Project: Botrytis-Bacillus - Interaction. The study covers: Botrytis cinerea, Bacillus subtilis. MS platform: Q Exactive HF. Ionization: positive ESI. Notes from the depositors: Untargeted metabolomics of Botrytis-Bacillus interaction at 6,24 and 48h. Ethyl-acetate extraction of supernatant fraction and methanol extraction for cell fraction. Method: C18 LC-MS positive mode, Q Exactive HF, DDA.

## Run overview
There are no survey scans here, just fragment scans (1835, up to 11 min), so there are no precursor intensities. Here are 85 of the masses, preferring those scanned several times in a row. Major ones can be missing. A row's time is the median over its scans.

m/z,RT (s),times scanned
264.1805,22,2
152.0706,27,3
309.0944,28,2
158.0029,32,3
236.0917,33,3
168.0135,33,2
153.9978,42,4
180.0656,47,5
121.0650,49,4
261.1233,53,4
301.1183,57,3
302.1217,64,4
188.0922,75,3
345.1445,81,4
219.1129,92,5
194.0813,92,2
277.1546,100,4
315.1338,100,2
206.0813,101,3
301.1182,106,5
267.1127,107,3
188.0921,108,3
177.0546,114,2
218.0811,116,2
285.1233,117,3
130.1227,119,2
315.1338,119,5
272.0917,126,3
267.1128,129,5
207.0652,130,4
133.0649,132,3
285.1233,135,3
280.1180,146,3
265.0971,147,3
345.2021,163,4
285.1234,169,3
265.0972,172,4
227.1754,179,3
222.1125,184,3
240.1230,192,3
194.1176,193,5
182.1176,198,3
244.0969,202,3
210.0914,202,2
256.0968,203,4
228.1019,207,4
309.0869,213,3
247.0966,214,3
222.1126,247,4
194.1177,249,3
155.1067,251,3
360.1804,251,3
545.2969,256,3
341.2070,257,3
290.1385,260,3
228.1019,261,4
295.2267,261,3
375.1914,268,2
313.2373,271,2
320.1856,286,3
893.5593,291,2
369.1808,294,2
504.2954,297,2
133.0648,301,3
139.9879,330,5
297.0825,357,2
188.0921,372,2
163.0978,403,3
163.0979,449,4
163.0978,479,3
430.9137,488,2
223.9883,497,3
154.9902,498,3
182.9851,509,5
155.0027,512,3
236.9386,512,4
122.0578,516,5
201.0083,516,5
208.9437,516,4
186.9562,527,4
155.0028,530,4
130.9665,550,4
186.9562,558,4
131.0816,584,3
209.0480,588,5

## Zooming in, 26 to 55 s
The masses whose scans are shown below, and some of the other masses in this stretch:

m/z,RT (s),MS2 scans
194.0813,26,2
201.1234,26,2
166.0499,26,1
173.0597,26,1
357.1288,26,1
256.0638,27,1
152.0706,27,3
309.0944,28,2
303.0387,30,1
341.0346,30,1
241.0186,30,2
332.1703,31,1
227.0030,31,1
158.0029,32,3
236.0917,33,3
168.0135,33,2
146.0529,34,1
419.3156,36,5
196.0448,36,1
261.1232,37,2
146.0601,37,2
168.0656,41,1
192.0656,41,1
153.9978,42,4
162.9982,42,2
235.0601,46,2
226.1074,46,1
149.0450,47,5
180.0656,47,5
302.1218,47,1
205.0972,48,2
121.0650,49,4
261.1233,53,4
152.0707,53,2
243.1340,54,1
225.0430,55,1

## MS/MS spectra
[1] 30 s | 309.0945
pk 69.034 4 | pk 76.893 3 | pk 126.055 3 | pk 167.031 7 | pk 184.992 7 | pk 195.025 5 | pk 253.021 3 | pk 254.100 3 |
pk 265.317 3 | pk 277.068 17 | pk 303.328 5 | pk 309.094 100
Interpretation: Ion formula probably C13H18NaO7+. This scan alone may not settle the call.

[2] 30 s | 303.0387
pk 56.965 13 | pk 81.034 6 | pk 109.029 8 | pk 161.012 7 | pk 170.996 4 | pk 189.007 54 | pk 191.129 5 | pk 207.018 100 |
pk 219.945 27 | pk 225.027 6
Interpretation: Reads as metal adduct ion.

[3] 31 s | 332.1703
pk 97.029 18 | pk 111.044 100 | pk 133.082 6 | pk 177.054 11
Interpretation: Ion formula probably C15H26NO7+.
Annotated peaks: 97.029 C5H5O2+; 111.044 C6H7O2+

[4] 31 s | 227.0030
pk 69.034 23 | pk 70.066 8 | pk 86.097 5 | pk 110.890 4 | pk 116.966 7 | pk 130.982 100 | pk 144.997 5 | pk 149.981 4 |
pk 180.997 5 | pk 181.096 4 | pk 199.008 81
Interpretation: Mass differences fit CO to 199.008. Low-mass fragments fit 69.034 C4H5O+.

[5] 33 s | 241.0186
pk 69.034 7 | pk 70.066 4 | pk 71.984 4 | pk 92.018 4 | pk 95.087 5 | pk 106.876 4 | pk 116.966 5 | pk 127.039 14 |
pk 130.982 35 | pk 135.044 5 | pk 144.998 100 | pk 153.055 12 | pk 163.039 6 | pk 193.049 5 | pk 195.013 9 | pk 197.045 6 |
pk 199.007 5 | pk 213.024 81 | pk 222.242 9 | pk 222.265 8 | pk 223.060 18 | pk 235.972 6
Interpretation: Mass differences fit CO to 213.024. Low-mass fragments fit 127.039 C6H7O3+, 69.034 C4H5O+.

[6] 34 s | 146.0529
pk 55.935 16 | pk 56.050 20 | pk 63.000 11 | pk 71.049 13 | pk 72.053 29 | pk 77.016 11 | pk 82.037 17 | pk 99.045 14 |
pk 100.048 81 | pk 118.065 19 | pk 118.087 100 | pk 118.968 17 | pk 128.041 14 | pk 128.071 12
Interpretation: Ion formula C6H9O4+; adduct and structure open. What was isolated is the M+1 isotope of that ion.

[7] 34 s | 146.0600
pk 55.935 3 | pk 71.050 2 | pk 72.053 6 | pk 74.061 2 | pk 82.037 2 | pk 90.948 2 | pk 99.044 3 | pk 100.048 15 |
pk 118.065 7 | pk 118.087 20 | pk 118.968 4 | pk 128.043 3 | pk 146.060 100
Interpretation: Ion formula probably C9H8NO+.

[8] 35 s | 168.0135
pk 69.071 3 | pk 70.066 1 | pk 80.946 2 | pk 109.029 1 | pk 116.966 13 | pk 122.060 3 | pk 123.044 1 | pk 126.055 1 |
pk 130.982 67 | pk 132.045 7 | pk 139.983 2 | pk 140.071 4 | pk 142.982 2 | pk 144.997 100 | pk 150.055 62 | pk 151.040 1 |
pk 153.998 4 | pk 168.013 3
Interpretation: Reads as inorganic or metal-containing ion. This scan alone may not settle the call.

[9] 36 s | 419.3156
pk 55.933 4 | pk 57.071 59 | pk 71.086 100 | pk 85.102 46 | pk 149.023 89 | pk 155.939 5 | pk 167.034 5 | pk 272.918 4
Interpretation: C26H43O4+; most likely C26H42O4 as [M+H]+. No structure assigned. Class: Benzene and substituted derivatives.
Annotated peaks: 57.071 C4H9+; 71.086 C5H11+; 85.102 C6H13+; 149.023 C8H5O3+; 167.034 C8H7O4+

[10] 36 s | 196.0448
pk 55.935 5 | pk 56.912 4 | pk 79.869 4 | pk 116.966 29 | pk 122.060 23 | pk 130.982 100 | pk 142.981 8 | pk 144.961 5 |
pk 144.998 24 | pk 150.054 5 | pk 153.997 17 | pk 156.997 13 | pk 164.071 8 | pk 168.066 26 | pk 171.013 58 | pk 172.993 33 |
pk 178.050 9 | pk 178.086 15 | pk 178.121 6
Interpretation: Mass differences fit C3H6 to 153.997.

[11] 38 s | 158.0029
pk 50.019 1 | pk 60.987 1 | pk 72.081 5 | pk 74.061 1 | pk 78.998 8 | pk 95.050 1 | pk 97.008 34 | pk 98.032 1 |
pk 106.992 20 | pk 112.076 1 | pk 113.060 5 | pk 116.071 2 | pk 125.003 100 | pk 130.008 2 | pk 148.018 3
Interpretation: Unassigned.

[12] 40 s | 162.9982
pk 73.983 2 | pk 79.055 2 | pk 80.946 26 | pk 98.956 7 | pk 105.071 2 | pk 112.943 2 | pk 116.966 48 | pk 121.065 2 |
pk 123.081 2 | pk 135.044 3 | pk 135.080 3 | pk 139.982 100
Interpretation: Reads as inorganic or metal-containing ion.

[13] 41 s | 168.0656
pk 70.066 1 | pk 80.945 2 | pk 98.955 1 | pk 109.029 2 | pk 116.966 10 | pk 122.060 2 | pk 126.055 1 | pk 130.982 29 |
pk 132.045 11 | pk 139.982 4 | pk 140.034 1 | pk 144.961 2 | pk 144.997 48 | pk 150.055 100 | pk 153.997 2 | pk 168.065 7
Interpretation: C8H10NO3+; most likely C8H9NO3 as [M+H]+. No structure assigned.
Annotated peaks: 132.045 C8H6NO+ (loss of 2 H2O); 150.055 C8H8NO2+ (loss of H2O); 168.065 C8H10NO3+ (precursor)

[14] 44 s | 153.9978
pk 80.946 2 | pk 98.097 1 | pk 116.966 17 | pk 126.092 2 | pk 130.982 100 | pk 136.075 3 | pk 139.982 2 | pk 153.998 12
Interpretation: Reads as inorganic or metal-containing ion.

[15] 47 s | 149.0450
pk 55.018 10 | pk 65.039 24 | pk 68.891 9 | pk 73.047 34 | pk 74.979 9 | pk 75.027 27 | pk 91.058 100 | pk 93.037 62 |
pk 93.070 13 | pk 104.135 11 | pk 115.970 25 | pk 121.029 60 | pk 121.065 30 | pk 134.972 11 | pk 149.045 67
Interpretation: Low-mass fragments fit 55.018 C3H3O+.

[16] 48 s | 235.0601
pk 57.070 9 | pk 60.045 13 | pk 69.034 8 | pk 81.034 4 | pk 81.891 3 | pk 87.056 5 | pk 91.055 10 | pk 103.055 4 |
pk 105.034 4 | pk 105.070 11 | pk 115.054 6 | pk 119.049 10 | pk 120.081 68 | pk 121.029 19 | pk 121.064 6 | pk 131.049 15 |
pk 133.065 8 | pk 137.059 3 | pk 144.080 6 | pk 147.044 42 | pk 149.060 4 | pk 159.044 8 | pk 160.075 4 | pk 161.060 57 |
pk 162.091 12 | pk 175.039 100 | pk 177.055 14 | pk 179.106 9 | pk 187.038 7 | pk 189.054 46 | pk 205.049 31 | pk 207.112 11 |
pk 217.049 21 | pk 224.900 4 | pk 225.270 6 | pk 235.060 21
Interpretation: Mass differences fit CH2O to 205.049, CH2O2 to 189.054, C2H4O2 to 175.039, C2H2O3 to 161.060. Low-mass fragments fit 115.054 C9H7+, 105.070 C8H9+, 91.055 C7H7+, 87.056 C3H7N2O+, 69.034 C4H5O+, 57.070 C4H9+.

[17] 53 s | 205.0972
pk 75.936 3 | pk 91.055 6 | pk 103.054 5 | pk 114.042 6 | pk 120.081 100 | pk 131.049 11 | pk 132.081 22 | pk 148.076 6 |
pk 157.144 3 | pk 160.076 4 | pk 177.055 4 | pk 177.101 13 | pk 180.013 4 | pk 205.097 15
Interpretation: [M+H]+ of C11H12N2O2; a weak lead is O=C1CNC(=O)C(Cc2ccccc2)N1 or something close to it. Class: Carboxylic acids and derivatives.
Annotated peaks: 91.055 C7H7+; 103.054 C8H7+; 120.081 C8H10N+ (loss of C3H3NO2); 131.049 C9H7O+ (loss of C2H6N2O); 132.081 C9H10N+ (loss of C2H3NO2); 148.076 C9H10NO+ (loss of C2H3NO); 205.097 C11H13N2O2+ (precursor)

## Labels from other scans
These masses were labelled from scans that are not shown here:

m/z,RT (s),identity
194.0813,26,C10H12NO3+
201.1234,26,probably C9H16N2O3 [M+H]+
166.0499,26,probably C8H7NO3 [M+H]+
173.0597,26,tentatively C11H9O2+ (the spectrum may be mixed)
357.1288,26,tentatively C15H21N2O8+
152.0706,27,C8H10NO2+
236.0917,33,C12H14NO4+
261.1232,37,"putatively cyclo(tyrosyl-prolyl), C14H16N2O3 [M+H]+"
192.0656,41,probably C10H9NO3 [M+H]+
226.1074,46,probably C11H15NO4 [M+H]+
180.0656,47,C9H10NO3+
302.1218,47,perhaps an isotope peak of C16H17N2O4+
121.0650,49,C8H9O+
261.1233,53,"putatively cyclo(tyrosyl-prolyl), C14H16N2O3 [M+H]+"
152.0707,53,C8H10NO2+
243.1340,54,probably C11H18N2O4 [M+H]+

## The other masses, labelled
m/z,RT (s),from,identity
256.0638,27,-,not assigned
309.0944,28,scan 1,tentatively C13H18NaO7+
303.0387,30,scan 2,probably a metal adduct ion
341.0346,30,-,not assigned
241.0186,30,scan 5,not assigned
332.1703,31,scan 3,tentatively C15H26NO7+
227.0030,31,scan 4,not assigned
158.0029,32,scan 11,not assigned
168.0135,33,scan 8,probably an inorganic or metal-containing ion
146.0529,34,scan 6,perhaps an isotope peak of C6H9O4+
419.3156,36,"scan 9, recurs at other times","probably C26H42O4 [M+H]+ (perhaps background, or a peak's tail)"
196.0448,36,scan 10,not assigned
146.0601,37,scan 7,tentatively C9H8NO+
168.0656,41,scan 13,probably C8H9NO3 [M+H]+
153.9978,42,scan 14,probably an inorganic or metal-containing ion
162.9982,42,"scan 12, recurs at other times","probably an inorganic or metal-containing ion (perhaps background, or a peak's tail)"
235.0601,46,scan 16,not assigned
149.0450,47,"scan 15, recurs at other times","not assigned (perhaps background, or a peak's tail)"
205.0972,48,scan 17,"tentatively O=C1CNC(=O)C(Cc2ccccc2)N1 or an isomer, C11H12N2O2 [M+H]+"
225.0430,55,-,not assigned